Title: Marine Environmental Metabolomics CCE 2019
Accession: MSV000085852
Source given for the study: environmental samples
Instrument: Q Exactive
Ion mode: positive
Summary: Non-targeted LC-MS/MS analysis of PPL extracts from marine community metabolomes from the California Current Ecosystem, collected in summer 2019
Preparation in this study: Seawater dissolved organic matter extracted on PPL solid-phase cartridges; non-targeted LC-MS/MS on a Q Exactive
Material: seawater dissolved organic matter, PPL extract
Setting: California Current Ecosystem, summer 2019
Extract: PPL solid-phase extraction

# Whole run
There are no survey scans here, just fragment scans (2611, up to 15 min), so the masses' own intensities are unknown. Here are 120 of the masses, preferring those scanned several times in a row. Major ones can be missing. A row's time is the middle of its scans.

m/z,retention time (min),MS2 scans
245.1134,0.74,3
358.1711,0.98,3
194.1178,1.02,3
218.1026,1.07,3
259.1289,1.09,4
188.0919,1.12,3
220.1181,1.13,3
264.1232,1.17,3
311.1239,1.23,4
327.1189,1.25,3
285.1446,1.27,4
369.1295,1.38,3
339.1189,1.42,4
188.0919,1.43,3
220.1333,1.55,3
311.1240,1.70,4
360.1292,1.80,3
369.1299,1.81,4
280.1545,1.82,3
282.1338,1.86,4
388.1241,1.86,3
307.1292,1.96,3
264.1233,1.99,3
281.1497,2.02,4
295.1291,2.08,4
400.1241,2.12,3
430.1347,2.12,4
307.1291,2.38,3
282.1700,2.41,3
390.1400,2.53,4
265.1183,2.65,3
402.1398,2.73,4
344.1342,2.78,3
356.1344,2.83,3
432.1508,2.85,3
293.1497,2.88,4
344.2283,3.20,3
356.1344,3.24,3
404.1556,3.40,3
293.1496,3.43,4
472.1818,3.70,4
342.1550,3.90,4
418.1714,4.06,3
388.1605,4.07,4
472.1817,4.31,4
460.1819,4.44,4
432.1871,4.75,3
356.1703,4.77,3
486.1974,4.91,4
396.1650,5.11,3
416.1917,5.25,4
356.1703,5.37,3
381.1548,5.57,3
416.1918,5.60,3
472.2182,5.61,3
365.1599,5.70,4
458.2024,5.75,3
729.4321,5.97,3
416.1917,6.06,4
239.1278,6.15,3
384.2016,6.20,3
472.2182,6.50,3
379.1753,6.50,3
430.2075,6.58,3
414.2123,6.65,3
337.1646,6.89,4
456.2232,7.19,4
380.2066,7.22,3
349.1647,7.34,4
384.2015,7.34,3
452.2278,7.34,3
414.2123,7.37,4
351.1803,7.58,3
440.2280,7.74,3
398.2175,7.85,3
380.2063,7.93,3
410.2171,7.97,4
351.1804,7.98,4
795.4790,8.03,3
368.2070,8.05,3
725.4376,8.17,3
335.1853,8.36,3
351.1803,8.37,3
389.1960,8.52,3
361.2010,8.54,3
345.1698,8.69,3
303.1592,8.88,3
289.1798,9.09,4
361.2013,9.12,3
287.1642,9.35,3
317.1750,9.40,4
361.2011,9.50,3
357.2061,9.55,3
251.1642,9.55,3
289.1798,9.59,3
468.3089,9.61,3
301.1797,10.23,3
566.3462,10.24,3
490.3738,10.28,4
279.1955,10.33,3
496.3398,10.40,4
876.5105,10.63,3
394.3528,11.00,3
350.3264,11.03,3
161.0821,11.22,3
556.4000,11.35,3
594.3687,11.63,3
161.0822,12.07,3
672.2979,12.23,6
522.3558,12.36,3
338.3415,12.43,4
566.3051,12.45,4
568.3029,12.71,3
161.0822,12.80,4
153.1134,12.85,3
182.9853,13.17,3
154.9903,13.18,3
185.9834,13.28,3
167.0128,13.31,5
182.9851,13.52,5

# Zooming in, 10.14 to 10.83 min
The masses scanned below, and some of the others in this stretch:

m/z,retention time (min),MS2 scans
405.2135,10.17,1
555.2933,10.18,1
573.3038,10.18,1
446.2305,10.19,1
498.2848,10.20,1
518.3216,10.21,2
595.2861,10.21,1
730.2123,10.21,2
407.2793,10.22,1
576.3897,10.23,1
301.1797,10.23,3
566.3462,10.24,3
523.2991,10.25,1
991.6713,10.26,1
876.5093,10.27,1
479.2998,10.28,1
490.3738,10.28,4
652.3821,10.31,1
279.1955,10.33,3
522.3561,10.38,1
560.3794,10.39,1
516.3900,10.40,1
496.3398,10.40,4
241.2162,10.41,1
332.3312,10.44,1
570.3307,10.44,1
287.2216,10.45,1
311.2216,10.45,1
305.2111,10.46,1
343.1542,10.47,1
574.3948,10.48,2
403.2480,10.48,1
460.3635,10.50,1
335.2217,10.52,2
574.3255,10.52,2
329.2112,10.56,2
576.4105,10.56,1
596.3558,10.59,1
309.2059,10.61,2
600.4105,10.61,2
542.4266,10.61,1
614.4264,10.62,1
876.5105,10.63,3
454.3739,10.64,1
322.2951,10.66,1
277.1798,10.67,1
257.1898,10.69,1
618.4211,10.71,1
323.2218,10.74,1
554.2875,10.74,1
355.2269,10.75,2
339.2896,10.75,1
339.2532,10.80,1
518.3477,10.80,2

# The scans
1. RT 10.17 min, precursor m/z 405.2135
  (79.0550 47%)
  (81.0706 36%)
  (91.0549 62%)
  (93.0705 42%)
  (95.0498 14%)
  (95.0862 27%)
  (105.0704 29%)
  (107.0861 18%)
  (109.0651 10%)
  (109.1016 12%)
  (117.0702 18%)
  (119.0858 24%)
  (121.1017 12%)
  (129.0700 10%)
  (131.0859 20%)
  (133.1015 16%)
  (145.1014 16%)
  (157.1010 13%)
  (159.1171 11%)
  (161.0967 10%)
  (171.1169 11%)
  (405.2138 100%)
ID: Small ions: 159.1171 C12H15+, 131.0859 C10H11+, 129.0700 C10H9+, 121.1017 C9H13+, 119.0858 C9H11+, 117.0702 C9H9+, 109.1016 C8H13+, 109.0651 C7H9O+, 107.0861 C8H11+, 105.0704 C8H9+, 95.0862 C7H11+, 95.0498 C6H7O+, 93.0705 C7H9+, 91.0549 C7H7+, 81.0706 C6H9+, 79.0550 C6H7+. Possible markers: 91.0549 (benzyl or tropylium). Tentative formulas, best first: C20H29N4O5+ 0.48.

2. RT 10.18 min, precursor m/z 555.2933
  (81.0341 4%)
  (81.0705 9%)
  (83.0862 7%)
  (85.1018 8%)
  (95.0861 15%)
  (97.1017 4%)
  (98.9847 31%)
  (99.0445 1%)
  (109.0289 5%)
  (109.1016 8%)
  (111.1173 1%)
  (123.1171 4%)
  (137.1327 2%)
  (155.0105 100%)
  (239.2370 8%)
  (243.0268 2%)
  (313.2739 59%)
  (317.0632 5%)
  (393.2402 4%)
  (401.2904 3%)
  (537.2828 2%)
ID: Likely the lipid LPI 16:0 (C25H49O12P, [M+H-H2O]+). (p = 0.83).
Fragment ions:
  m/z 81.0341 C5H5O+
  m/z 81.0705 C6H9+
  m/z 83.0862 C6H11+
  m/z 85.1018 C6H13+
  m/z 95.0861 C7H11+
  m/z 97.1017 C7H13+
  m/z 98.9847 H4O4P+
  m/z 109.0289 C6H5O2+
  m/z 109.1016 C8H13+
  m/z 123.1171 C9H15+
  m/z 155.0105 C3H8O5P+
  m/z 239.2370 C16H31O+

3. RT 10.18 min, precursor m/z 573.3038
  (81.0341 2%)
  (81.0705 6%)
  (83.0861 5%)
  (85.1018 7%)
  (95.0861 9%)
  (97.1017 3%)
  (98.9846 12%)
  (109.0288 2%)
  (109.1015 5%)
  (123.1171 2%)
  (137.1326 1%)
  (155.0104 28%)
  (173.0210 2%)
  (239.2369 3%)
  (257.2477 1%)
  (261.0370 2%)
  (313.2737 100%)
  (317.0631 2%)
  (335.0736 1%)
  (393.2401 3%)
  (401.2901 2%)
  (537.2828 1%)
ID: Appears at about the same time as scan 2, and the two masses fit one molecule, C25H49O12P, as [M+H-H2O]+ there and [M+H]+ here. So this ion is probably C25H50O12P+.

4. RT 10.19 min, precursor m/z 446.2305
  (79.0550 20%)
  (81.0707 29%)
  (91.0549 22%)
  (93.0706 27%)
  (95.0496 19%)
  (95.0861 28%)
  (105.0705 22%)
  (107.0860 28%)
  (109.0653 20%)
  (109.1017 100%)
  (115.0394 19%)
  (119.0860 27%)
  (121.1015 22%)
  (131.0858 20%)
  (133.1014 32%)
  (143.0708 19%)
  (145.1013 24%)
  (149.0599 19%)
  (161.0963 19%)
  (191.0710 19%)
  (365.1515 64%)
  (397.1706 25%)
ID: Small ions: 161.0963 C11H13O+, 143.0708 C7H11O3+, 131.0858 C10H11+, 121.1015 C9H13+, 119.0860 C9H11+, 115.0394 C5H7O3+, 109.1017 C8H13+, 109.0653 C7H9O+, 107.0860 C8H11+, 105.0705 C8H9+, 95.0861 C7H11+, 95.0496 C6H7O+, 93.0706 C7H9+, 91.0549 C7H7+, 81.0707 C6H9+. Possible markers: 91.0549 (benzyl or tropylium).

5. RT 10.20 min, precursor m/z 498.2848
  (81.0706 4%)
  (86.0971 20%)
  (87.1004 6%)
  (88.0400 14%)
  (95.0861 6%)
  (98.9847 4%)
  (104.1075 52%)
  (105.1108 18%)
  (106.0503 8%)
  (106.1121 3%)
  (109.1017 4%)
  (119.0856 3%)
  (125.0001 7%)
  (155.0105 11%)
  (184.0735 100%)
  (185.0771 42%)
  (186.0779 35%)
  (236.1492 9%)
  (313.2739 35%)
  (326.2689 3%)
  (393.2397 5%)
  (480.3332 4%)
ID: Tentatively the lipid LPS 16:0 (C22H44NO9P, [M+H]+). (p = 0.54).
Fragment ions:
  m/z 81.0706 C6H9+
  m/z 86.0971 C5H12N+
  m/z 88.0400 C3H6NO2+
  m/z 95.0861 C7H11+
  m/z 98.9847 H4O4P+
  m/z 104.1075 C5H14NO+
  m/z 106.0503 C3H8NO3+
  m/z 109.1017 C8H13+
  m/z 125.0001 C2H6O4P+
  m/z 155.0105 C3H8O5P+
  m/z 184.0735 C5H15NO4P+

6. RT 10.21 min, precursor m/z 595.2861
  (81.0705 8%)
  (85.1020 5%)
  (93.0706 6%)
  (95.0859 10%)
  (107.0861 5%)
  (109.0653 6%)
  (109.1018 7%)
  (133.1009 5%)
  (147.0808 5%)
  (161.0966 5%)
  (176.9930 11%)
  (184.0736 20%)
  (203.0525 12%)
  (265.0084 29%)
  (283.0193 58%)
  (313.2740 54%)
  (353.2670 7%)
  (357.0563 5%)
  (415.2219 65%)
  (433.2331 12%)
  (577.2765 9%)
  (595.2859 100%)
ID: Mass differences fit H2O to 577.2765. Small ions: 109.1018 C8H13+, 109.0653 C7H9O+, 107.0861 C8H11+, 95.0859 C7H11+, 93.0706 C7H9+, 85.1020 C6H13+, 81.0705 C6H9+.

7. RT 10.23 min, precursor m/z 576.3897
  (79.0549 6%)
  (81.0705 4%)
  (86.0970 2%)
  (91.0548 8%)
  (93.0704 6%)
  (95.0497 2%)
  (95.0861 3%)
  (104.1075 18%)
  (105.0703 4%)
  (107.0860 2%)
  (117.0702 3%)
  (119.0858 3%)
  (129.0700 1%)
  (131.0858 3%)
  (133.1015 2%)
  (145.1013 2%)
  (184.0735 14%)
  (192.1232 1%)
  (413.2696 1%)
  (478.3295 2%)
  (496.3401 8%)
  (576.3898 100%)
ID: Tentative formulas, best first: C33H54NO7+ 0.87. Assuming C33H54NO7+: fragment formulas: 413.2696 C26H37O4+, 192.1232 C8H18NO4+, 131.0858 C10H11+, 129.0700 C10H9+, 119.0858 C9H11+, 117.0702 C9H9+, 107.0860 C8H11+, 105.0703 C8H9+, 104.1075 C5H14NO+, 95.0861 C7H11+, 95.0497 C6H7O+, 93.0704 C7H9+, 91.0548 C7H7+, 86.0970 C5H12N+, 81.0705 C6H9+, 79.0549 C6H7+.

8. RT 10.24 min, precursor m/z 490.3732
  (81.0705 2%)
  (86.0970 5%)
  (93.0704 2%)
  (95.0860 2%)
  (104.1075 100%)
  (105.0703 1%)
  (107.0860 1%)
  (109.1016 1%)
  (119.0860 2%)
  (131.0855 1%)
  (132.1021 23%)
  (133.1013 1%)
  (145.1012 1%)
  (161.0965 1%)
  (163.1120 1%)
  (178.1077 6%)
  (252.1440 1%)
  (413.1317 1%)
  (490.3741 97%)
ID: Likely LDGCC 16:0, CCCCCCCCCCCCCCCC(=O)OCC(O)COC(OCC[N+](C)(C)C)C(=O)[O-] or a close isomer (C26H51NO7, [M+H]+). (p = 0.83).
Fragment ions:
  m/z 86.0970 C5H12N+
  m/z 104.1075 C5H14NO+
  m/z 132.1021 C6H14NO2+
  m/z 178.1077 C7H16NO4+
  m/z 490.3741 C26H52NO7+ (precursor)

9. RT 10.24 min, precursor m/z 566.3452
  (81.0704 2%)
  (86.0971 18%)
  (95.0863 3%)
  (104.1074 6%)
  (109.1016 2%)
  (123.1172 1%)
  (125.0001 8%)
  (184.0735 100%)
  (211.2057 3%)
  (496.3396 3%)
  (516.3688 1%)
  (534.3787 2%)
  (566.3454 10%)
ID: Tentatively the lipid PC 19:1;O (C27H52NO9P, [M+H]+). (p = 0.87).
Fragment ions:
  m/z 86.0971 C5H12N+
  m/z 104.1074 C5H14NO+
  m/z 125.0001 C2H6O4P+
  m/z 184.0735 C5H15NO4P+
  m/z 566.3454 C27H53NO9P+ (precursor)

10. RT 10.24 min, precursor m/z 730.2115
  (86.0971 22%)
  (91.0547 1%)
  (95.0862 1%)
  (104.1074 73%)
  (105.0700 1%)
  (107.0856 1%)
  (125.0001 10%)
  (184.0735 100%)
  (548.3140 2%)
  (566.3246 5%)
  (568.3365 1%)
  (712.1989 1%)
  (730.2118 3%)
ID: Small ions: 104.1074 C5H14NO+, 86.0971 C5H12N+. Possible markers: 104.1074 (choline). Tentative formulas, best first: C36H37NNaO14+ 0.21.

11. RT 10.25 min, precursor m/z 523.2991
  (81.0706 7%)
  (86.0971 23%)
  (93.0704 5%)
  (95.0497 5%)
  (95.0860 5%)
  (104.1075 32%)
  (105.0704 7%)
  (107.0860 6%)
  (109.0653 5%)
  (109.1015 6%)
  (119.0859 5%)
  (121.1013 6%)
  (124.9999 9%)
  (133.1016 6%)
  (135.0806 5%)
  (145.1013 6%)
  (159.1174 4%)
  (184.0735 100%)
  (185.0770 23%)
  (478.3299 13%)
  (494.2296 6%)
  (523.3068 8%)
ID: Small ions: 121.1013 C9H13+, 119.0859 C9H11+, 109.1015 C8H13+, 109.0653 C7H9O+, 107.0860 C8H11+, 105.0704 C8H9+, 104.1075 C5H14NO+, 95.0860 C7H11+, 86.0971 C5H12N+, 81.0706 C6H9+. Possible markers: 104.1075 (choline). Tentative formulas, best first: C25H44N2NaO8+ 0.21.

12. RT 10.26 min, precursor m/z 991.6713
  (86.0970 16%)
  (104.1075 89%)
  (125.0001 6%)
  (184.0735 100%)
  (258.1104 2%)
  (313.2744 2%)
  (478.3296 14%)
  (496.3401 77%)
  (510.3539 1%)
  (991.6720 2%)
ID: Composition C48H101N2O14P2+; not identified further. (p = 0.98). Likely class: Glycerophospholipids.
Fragment ions:
  m/z 86.0970 C5H12N+
  m/z 104.1075 C5H14NO+
  m/z 125.0001 C2H6O4P+
  m/z 184.0735 C5H15NO4P+
  m/z 478.3296 C28H46O6+•
  m/z 991.6720 C48H101N2O14P2+ (precursor)

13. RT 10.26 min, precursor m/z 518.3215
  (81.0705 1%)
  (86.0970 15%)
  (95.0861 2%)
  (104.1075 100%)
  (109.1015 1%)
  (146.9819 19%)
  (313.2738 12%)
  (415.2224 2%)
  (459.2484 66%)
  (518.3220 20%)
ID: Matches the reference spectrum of LPC 16:0: C24H50NO7P, ion [M+Na]+.
Fragment ions:
  m/z 81.0705 C6H9+
  m/z 86.0970 C5H12N+
  m/z 95.0861 C7H11+
  m/z 104.1075 C5H14NO+
  m/z 109.1015 C8H13+
  m/z 146.9819 C2H5NaO4P+
  m/z 415.2224 C19H37NaO6P+
  m/z 518.3220 C24H50NNaO7P+ (precursor)

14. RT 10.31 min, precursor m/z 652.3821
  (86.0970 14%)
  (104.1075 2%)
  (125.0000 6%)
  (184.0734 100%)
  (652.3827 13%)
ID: Tentative composition C31H59NO11P+.
Fragment ions:
  m/z 86.0970 C5H12N+
  m/z 125.0000 C2H6O4P+
  m/z 184.0734 C5H15NO4P+
  m/z 652.3827 C31H59NO11P+ (precursor)

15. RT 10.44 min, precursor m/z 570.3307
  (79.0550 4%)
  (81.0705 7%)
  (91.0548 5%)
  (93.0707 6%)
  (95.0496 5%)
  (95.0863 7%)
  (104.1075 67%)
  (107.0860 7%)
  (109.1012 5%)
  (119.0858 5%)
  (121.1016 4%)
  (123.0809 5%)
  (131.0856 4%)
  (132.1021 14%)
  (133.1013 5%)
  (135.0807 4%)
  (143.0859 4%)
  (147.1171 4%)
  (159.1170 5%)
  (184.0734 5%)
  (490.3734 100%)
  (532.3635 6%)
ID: Small ions: 159.1170 C12H15+, 132.1021 C6H14NO2+, 123.0809 C8H11O+, 109.1012 C8H13+, 107.0860 C8H11+, 104.1075 C5H14NO+, 95.0863 C7H11+, 91.0548 C7H7+, 81.0705 C6H9+. Possible markers: 104.1075 (choline).

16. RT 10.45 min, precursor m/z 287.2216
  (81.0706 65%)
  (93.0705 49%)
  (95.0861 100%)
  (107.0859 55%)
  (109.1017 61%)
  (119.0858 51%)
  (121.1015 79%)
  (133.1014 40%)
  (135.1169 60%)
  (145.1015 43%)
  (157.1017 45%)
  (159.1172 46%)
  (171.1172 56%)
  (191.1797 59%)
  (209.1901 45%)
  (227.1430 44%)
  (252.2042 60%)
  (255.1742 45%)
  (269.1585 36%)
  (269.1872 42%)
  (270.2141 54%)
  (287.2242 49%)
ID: Likely formula C16H30O4 ([M+H]+, ion C16H31O4+). (p = 0.92).
Fragment ions:
  m/z 81.0706 C6H9+
  m/z 93.0705 C7H9+
  m/z 95.0861 C7H11+
  m/z 107.0859 C8H11+
  m/z 109.1017 C8H13+
  m/z 119.0858 C9H11+
  m/z 121.1015 C9H13+
  m/z 135.1169 C10H15+
  m/z 157.1017 C12H13+
  m/z 171.1172 C13H15+
  m/z 191.1797 C14H23+
  m/z 209.1901 C14H25O+ (loss of C2H6O3)
  m/z 287.2242 C16H31O4+ (precursor)

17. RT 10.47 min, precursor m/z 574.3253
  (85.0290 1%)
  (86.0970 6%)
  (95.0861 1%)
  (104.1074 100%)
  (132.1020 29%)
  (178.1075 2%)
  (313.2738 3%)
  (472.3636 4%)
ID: Composition C25H52NO11S+; not identified further. (p = 0.95) Likely class: Glycerolipids. A better scan would help confirm this.

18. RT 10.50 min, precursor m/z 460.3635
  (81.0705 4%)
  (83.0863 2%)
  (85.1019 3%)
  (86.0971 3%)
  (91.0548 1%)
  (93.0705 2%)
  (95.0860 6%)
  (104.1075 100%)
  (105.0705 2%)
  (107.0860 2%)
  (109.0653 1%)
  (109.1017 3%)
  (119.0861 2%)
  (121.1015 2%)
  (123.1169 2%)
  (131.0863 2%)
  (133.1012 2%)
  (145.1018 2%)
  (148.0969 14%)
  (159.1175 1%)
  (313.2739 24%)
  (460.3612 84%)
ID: Tentative formulas, best first: C25H50NO6+ 0.51. Assuming C25H50NO6+: assigned ions: 95.0860 C7H11+, 81.0705 C6H9+.

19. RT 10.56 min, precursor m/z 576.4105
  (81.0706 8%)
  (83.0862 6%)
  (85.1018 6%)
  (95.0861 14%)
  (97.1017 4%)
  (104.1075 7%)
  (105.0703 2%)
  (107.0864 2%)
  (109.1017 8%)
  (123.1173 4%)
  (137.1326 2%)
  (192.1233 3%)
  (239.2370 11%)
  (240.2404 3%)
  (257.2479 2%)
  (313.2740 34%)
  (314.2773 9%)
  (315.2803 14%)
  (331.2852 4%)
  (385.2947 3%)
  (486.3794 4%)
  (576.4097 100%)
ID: Tentative composition C30H58NO9+. This spectrum alone may not be enough to confirm it. (p = 0.61).
Fragment ions:
  m/z 81.0706 C6H9+
  m/z 83.0862 C6H11+
  m/z 85.1018 C6H13+
  m/z 95.0861 C7H11+
  m/z 97.1017 C7H13+
  m/z 105.0703 C8H9+
  m/z 107.0864 C8H11+
  m/z 109.1017 C8H13+
  m/z 123.1173 C9H15+
  m/z 137.1326 C10H17+
  m/z 192.1233 C8H18NO4+
  m/z 239.2370 C16H31O+
  m/z 257.2479 C16H33O2+
  m/z 313.2740 C19H37O3+
  m/z 331.2852 C19H39O4+
  m/z 486.3794 C27H52NO6+ (loss of C3H6O3)
  m/z 576.4097 C30H58NO9+ (precursor)

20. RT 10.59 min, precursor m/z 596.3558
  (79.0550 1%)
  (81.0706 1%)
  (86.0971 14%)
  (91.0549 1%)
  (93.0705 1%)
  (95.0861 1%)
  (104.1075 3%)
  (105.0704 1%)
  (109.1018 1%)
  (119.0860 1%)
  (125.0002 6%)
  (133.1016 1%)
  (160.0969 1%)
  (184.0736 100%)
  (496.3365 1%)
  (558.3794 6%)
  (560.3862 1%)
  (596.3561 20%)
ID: Likely the lipid PC 20:1;O2 (C28H54NO10P, [M+H]+). (p = 0.75).
Fragment ions:
  m/z 86.0971 C5H12N+
  m/z 125.0002 C2H6O4P+
  m/z 184.0736 C5H15NO4P+
  m/z 596.3561 C28H55NO10P+ (precursor)

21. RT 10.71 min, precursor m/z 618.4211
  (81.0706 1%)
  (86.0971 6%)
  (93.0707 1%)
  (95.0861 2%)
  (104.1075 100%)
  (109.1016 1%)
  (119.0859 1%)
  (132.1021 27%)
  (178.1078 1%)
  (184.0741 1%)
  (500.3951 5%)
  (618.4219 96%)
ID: Small ions: 132.1021 C6H14NO2+, 104.1075 C5H14NO+, 86.0971 C5H12N+. Possible markers: 104.1075 (choline). Tentative formulas, best first: C32H60NO10+ 0.80.

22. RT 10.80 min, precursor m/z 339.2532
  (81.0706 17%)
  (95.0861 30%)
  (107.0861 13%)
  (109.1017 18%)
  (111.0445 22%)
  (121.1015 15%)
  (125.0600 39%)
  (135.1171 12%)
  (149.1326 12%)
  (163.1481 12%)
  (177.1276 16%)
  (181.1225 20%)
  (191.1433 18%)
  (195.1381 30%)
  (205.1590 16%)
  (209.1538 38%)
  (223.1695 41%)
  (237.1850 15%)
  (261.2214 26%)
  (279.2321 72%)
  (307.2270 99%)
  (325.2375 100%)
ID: Composition C20H35O4+; not identified further. (p = 0.99).
Fragment ions:
  m/z 81.0706 C6H9+
  m/z 95.0861 C7H11+
  m/z 107.0861 C8H11+
  m/z 109.1017 C8H13+
  m/z 111.0445 C6H7O2+
  m/z 121.1015 C9H13+
  m/z 125.0600 C7H9O2+
  m/z 135.1171 C10H15+
  m/z 149.1326 C11H17+
  m/z 163.1481 C12H19+
  m/z 177.1276 C12H17O+
  m/z 181.1225 C11H17O2+
  m/z 191.1433 C13H19O+
  m/z 195.1381 C12H19O2+
  m/z 205.1590 C14H21O+
  m/z 209.1538 C13H21O2+
  m/z 223.1695 C14H23O2+
  m/z 237.1850 C15H25O2+
  m/z 261.2214 C18H29O+ (loss of C2H6O3)
  m/z 279.2321 C18H31O2+ (loss of C2H4O2)

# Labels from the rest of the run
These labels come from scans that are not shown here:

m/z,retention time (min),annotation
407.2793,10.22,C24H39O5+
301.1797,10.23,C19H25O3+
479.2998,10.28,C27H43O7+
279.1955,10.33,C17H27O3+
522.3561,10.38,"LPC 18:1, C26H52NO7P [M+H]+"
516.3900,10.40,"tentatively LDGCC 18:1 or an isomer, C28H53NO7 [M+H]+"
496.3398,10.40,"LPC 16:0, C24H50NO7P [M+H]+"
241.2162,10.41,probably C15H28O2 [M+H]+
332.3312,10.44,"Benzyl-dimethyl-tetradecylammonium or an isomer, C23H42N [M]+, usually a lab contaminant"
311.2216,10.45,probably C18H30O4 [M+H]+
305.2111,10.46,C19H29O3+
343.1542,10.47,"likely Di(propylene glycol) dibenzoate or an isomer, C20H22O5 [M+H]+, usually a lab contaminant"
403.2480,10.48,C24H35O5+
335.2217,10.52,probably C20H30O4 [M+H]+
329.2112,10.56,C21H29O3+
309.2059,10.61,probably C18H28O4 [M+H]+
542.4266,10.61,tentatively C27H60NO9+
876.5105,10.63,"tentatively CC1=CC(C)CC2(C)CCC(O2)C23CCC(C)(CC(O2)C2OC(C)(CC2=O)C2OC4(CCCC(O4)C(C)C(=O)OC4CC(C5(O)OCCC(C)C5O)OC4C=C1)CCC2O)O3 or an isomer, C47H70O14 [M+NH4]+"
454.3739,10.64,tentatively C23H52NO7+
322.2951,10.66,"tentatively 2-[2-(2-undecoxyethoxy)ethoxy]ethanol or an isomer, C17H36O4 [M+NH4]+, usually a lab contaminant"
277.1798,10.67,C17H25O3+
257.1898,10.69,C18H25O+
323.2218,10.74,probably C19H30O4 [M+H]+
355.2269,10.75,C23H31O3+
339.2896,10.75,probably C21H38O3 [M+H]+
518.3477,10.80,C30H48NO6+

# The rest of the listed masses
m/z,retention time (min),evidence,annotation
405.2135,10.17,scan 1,no label
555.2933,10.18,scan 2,"likely LPI 16:0, C25H49O12P [M+H-H2O]+"
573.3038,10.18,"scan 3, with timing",probably [M+H]+ of the molecule that gives 555.2933 (likely LPI 16:0)
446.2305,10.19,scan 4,no label
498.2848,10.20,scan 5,"tentatively LPS 16:0, C22H44NO9P [M+H]+"
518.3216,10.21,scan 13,"putatively LPC 16:0, C24H50NO7P [M+Na]+"
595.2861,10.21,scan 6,no label
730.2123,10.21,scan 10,no label
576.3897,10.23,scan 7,no label
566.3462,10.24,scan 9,"tentatively PC 19:1;O, C27H52NO9P [M+H]+"
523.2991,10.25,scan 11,no label
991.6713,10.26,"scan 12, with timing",probably [2M+H]+ of the molecule that gives 518.3216 (putatively LPC 16:0)
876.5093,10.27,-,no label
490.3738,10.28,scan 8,"likely LDGCC 16:0 or an isomer, C26H51NO7 [M+H]+"
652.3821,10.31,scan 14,tentatively C31H59NO11P+
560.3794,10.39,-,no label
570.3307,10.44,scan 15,no label
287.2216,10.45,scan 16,probably C16H30O4 [M+H]+
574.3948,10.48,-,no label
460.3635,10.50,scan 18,no label
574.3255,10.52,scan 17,probably C25H52NO11S+
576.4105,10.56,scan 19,tentatively C30H58NO9+
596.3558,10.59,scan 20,"likely PC 20:1;O2, C28H54NO10P [M+H]+"
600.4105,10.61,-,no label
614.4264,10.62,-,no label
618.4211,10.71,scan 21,no label
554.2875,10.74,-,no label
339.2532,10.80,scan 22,C20H35O4+

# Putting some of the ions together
- At 10.18 min, 2 masses probably come from one molecule, likely LPI 16:0 (C25H49O12P): 555.2933 [M+H-H2O]+ and 573.3038 [M+H]+.
- At 10.21 min, 2 masses probably come from one molecule, putatively LPC 16:0 (C24H50NO7P): 518.3216 [M+Na]+ and 991.6713 [2M+H]+.